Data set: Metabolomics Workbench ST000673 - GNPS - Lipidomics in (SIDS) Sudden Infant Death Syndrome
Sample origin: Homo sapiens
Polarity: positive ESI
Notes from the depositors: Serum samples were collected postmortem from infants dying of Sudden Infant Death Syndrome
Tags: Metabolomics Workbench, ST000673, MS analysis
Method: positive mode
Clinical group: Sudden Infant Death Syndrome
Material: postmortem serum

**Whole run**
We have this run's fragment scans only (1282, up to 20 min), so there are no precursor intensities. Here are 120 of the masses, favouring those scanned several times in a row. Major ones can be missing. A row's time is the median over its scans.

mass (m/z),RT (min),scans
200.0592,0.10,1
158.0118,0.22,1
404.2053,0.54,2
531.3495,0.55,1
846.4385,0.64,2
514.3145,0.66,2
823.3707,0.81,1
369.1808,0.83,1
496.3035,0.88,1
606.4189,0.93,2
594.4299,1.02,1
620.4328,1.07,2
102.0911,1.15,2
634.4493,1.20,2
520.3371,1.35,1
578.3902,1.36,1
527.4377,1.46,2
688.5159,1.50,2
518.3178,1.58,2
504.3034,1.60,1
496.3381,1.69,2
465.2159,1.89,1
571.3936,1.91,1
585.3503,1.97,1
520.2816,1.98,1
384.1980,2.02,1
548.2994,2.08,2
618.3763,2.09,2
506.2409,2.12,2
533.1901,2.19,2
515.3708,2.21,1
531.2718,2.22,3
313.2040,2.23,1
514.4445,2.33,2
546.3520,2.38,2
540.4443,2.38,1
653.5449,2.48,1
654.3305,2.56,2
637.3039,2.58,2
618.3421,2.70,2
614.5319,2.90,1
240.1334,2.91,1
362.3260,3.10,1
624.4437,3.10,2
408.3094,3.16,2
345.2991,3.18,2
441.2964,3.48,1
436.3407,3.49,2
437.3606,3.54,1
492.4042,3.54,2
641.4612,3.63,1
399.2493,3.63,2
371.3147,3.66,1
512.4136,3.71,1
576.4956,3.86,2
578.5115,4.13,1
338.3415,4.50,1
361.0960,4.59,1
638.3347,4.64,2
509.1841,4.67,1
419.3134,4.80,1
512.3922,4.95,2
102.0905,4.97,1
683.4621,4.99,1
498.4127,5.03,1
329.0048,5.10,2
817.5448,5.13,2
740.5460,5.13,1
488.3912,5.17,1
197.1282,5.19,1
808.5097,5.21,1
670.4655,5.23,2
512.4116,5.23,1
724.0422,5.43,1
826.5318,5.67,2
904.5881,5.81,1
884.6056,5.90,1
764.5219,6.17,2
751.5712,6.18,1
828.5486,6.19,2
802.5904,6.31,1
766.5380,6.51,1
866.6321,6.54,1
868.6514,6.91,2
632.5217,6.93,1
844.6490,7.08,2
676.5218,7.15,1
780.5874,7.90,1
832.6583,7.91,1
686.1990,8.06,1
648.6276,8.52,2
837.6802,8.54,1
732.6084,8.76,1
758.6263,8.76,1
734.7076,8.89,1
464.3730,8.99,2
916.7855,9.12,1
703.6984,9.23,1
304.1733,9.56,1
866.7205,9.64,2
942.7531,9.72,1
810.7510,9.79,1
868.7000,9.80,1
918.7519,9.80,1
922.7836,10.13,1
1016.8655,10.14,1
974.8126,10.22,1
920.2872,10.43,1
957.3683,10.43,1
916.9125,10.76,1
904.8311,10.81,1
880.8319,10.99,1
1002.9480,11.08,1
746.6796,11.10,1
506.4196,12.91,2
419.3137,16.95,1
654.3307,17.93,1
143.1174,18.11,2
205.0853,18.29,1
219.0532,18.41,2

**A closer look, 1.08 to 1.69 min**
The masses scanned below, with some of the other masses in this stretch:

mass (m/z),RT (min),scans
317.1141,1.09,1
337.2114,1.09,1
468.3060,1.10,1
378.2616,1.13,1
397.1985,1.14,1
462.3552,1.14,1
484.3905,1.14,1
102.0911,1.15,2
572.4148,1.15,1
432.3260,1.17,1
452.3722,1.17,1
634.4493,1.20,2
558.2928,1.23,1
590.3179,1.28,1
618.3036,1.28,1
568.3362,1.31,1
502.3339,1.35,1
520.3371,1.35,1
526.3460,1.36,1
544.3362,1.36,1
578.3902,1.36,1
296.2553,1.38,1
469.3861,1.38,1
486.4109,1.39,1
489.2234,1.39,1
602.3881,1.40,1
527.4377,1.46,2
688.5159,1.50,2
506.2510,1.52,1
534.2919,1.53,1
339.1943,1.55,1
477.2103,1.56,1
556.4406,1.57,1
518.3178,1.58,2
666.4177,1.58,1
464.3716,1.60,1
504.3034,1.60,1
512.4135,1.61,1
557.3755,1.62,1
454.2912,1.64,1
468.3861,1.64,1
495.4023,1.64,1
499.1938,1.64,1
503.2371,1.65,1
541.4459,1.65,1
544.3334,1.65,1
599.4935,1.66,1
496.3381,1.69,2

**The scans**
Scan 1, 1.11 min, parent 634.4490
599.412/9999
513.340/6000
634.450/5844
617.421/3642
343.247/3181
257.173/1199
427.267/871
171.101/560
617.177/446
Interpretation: Ion C33H64NO10+, likely [M+NH4]+ of C33H60O10; structure open. Confidence 0.73.
Annotated peaks:
634.450 = precursor
599.412 = C33H59O9+ loss of H2O + NH3
343.247 = C19H35O5+
257.173 = C14H25O4+
171.101 = C9H15O3+
Possible structures for C33H60O10 [M+NH4]+ (probability):
CC(C)(CO)COC(=O)CCCCCCCC(=O)OCC(C)(C)COC(=O)CCCCCCCC(=O)OCC(C)(C)CO (in silico), p=17%
something else, p=83%

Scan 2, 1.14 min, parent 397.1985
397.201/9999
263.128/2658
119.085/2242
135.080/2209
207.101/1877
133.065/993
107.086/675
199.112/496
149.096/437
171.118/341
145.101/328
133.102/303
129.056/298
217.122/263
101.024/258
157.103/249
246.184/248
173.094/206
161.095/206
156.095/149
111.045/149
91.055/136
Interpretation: Best ion formula, uncertain: C24H29O5+. Confidence 0.58.
Annotated peaks:
397.201 = precursor
263.128 = C15H19O4+
217.122 = C14H17O2+
207.101 = C12H15O3+
199.112 = C14H15O+
161.095 = C11H13O+
149.096 = C10H13O+
145.101 = C11H13+
135.080 = C9H11O+
133.102 = C10H13+
133.065 = C9H9O+
119.085 = C9H11+
107.086 = C8H11+
101.024 = C4H5O3+
91.055 = C7H7+
Possible structures for C24H30O6 [M+H-H2O]+ (probability):
Dimethyldibenzylidene sorbitol, Cc1ccc(C2OC3COC(c4ccc(C)c(C)c4)OC3C(C(O)CO)O2)cc1C, p=10%
Cc1cc(C)cc(C2OC3COC(c4cc(C)cc(C)c4)OC3C(C(O)CO)O2)c1, p=3%
something else, p=87%

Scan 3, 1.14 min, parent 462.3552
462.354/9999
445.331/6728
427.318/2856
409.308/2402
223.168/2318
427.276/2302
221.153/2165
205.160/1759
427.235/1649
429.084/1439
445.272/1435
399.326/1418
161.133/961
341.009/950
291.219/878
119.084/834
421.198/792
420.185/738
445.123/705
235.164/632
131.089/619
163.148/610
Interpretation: Losses from the precursor: NH3 to 445.331, H2O + NH3 to 427.318. Low-mass fragments fit 163.148 C12H19+, 161.133 C12H17+.

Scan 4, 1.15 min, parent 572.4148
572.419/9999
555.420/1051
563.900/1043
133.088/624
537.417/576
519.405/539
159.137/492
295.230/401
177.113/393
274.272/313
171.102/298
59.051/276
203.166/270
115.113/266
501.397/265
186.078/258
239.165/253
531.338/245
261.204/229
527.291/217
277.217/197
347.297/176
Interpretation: Low-mass fragments fit 115.113 C7H15O+.

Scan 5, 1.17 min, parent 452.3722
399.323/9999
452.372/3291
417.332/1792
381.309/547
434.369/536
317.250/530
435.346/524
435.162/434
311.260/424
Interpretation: Best ion formula, uncertain: C27H50NO4+. This spectrum alone may not be enough to confirm it. Confidence 0.55.
Annotated peaks:
452.372 = precursor
435.346 = C27H47O4+ loss of NH3
399.323 = C27H43O2+ loss of 2 H2O + NH3

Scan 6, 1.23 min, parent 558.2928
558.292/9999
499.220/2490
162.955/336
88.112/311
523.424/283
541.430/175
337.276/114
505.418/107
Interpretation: Losses from the precursor: C3H9N to 499.220. Low-mass fragments fit 88.112 C5H14N+.

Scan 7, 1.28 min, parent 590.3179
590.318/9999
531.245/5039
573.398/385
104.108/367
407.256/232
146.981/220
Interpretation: Probably LPC 22:6, C30H50NO7P, as [M+Na]+. Confidence 0.74.
Annotated peaks:
590.318 = precursor
531.245 = C27H41NaO7P+ loss of C3H9N
146.981 = C2H5NaO4P+

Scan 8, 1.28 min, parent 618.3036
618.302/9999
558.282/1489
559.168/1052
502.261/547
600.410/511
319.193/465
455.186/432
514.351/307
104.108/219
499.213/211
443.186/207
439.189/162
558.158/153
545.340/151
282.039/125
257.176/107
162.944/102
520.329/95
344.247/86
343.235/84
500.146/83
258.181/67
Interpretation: Losses from the precursor: C2H4O2 to 558.282. Low-mass fragments fit 104.108 C5H14NO+.

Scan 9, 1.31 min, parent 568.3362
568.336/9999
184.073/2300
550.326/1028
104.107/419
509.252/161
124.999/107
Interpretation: Comes out with scan 7, and the two masses fit one molecule, C30H50NO7P, as [M+Na]+ there and [M+H]+ here. Level 3: LPC 22:6 | C30H50NO7P | [M+H]+. Double-bond position and branching are not determined.
Annotated peaks:
568.336 = precursor
550.326 = C30H49NO6P+ loss of H2O
184.073 = C5H15NO4P+
124.999 = C2H6O4P+
104.107 = C5H14NO+

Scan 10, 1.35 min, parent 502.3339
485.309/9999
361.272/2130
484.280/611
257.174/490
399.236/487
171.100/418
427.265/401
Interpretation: Ion C26H48NO8+, likely [M+NH4]+ of C26H44O8; structure open. Confidence 0.96.
Annotated peaks:
485.309 = C26H45O8+ loss of NH3
399.236 = C21H35O7+
361.272 = C23H37O3+
257.174 = C14H25O4+
171.100 = C9H15O3+

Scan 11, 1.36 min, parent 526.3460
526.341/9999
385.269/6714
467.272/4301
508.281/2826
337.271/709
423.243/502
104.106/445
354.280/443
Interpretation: Losses from the precursor: C3H9N to 467.272. Low-mass fragments fit 104.106 C5H14NO+.

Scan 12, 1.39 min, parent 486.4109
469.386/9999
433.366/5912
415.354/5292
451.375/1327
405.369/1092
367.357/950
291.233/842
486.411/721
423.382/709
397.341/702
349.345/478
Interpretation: Losses from the precursor: NH3 to 469.386, H2O + NH3 to 451.375.

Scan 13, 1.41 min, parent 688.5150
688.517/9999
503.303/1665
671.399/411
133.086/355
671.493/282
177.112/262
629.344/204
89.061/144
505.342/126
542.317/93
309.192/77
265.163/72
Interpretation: Losses from the precursor: NH3 to 671.493. Low-mass fragments fit 89.061 C4H9O2+.

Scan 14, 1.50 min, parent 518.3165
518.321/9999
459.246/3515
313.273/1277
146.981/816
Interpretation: Tentatively the lipid LPC 16:0 (C24H50NO7P, [M+Na]+). Confidence 0.63.
Annotated peaks:
518.321 = precursor
459.246 = C21H41NaO7P+ loss of C3H9N
313.273 = C19H37O3+
146.981 = C2H5NaO4P+

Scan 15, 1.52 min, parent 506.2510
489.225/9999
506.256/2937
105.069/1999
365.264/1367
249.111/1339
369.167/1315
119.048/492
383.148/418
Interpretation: Best ion formula, uncertain: C30H36NO6+. Confidence 0.57.
Annotated peaks:
506.256 = precursor
489.225 = C30H33O6+ loss of NH3
383.148 = C22H23O6+
369.167 = C22H25O5+
249.111 = C14H17O4+
105.069 = C8H9+

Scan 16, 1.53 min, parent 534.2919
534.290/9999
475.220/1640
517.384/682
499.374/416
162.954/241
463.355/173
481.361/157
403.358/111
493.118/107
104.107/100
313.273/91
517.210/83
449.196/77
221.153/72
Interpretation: Elutes with scan 14, and the two masses fit one molecule, C24H50NO7P, as [M+Na]+ there and [M+K]+ here. Going by this scan only: Losses from the precursor: C3H9N to 475.220. Low-mass fragments fit 104.107 C5H14NO+.

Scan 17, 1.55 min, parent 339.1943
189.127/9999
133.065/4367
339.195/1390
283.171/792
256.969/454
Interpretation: The ion is C22H27O3+. Confidence 0.99.
Annotated peaks:
339.195 = precursor
283.171 = C19H23O2+ loss of C3H4O
189.127 = C13H17O+
133.065 = C9H9O+

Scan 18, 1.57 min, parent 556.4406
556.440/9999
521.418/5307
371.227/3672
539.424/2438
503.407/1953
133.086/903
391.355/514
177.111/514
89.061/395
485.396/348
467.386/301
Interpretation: The ion is C28H62NO9+.

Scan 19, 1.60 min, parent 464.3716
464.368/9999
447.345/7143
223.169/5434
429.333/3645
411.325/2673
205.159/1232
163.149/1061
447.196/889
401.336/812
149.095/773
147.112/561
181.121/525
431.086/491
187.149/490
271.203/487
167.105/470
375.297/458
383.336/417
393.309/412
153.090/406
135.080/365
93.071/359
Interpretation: Losses from the precursor: NH3 to 447.345. Low-mass fragments fit 163.149 C12H19+, 93.071 C7H9+.

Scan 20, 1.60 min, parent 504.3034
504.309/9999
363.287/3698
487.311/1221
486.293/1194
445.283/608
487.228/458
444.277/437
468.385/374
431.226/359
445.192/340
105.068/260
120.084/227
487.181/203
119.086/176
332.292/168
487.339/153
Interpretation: Losses from the precursor: H2O to 486.293, C2H8NO4P to 363.287.

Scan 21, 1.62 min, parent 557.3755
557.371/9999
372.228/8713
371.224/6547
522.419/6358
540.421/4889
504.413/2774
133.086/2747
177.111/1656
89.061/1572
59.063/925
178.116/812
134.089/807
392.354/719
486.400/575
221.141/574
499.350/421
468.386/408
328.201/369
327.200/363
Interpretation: Low-mass fragments fit 133.086 C6H13O3+, 89.061 C4H9O2+.

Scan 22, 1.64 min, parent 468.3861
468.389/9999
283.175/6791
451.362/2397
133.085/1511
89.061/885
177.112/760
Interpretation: [M+NH4]+ of C24H50O7; a weak lead is Hexaethylene glycol monododecyl ether, CCCCCCCCCCCCOCCOCCOCCOCCOCCOCCO or something close to it. Confidence 0.51. Class: Organooxygen compounds.
Annotated peaks:
468.389 = precursor
451.362 = C24H51O7+ loss of NH3
283.175 = C12H27O7+
Possible structures for C24H50O7 [M+NH4]+ (probability):
Hexaethylene glycol monododecyl ether, CCCCCCCCCCCCOCCOCCOCCOCCOCCOCCO, p=27%
CCCCCCCCCCC(C)OCCOCCOCCOCCOCCOCCO (in silico), p=4%
CCCCCCCC(CCCC)OCCOCCOCCOCCOCCOCCO, p=3%
something else, p=66%

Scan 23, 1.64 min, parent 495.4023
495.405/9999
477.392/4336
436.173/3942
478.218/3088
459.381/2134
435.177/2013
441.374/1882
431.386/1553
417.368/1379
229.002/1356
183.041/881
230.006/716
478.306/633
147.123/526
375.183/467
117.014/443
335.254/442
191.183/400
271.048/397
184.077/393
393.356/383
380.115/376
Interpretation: Best ion formula, uncertain: C30H55O5+. This scan alone may not settle the call.

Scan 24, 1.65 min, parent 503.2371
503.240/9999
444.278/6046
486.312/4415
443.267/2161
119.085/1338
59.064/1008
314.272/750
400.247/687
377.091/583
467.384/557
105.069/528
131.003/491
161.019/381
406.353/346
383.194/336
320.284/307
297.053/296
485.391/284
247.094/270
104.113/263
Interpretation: Low-mass fragments fit 119.085 C9H11+, 105.069 C8H9+.

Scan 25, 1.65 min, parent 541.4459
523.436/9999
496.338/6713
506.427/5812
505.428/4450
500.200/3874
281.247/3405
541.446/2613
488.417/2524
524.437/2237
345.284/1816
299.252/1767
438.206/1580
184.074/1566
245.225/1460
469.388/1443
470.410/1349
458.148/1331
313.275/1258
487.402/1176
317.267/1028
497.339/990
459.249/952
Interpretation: Losses from the precursor: H2O to 523.436, 2 H2O to 505.428.

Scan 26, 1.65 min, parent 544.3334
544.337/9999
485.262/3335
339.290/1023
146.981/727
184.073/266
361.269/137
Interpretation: Ion C26H52NNaO7P+, likely [M+Na]+ of C26H52NO7P; structure open. Confidence 0.98. Class: Glycerophospholipids.
Annotated peaks:
544.337 = precursor
485.262 = C23H43NaO7P+ loss of C3H9N
361.269 = C21H38NaO3+
339.290 = C21H39O3+
146.981 = C2H5NaO4P+

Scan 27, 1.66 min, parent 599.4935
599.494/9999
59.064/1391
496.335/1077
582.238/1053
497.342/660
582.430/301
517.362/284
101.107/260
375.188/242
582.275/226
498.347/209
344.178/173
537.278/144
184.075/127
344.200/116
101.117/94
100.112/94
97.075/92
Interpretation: Low-mass fragments fit 101.107 C5H13N2+, 100.112 C6H14N+.

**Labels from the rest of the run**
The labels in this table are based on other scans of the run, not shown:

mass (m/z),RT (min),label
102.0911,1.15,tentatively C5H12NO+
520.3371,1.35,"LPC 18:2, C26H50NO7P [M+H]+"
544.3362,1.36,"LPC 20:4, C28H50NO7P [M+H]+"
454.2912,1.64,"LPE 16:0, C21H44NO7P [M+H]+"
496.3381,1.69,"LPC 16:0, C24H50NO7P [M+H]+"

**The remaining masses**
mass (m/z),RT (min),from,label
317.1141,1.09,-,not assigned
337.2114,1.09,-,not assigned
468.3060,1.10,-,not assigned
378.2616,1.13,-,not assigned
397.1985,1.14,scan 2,tentatively C24H29O5+
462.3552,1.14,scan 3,not assigned
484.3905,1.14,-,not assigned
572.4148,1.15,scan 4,not assigned
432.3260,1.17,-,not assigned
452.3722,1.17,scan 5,tentatively C27H50NO4+
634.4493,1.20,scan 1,probably C33H60O10 [M+NH4]+
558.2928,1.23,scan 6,not assigned
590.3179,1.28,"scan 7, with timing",probably [M+Na]+ of the molecule that gives 568.3362 (LPC 22:6)
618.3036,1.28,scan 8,not assigned
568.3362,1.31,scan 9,"LPC 22:6, C30H50NO7P [M+H]+"
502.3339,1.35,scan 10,probably C26H44O8 [M+NH4]+
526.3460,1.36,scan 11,not assigned
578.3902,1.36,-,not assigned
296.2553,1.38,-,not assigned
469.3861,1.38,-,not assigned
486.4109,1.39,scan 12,not assigned
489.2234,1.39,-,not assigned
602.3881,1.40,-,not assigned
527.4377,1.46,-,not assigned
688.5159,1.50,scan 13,not assigned
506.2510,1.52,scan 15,tentatively C30H36NO6+
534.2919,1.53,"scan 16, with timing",probably [M+K]+ of the molecule that gives 518.3178 (tentatively LPC 16:0)
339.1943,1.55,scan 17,C22H27O3+
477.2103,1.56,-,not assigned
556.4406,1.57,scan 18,probably C28H62NO9+
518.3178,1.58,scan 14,"tentatively LPC 16:0, C24H50NO7P [M+Na]+"
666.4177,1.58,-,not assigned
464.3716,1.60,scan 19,not assigned
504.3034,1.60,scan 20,not assigned
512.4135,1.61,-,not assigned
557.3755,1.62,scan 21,not assigned
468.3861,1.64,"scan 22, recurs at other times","tentatively Hexaethylene glycol monododecyl ether or an isomer, C24H50O7 [M+NH4]+, usually a lab contaminant (perhaps background, or a peak's tail)"
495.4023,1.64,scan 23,tentatively C30H55O5+
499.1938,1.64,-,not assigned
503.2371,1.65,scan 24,not assigned
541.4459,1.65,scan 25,not assigned
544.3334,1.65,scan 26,probably C26H52NO7P [M+Na]+
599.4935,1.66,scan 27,not assigned

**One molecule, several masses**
- At 1.31 min, 2 masses probably come from one molecule, LPC 22:6 (C30H50NO7P): 568.3362 [M+H]+ and 590.3179 [M+Na]+.
- At 1.58 min, 2 masses probably come from one molecule, tentatively LPC 16:0 (C24H50NO7P): 518.3178 [M+Na]+ and 534.2919 [M+K]+.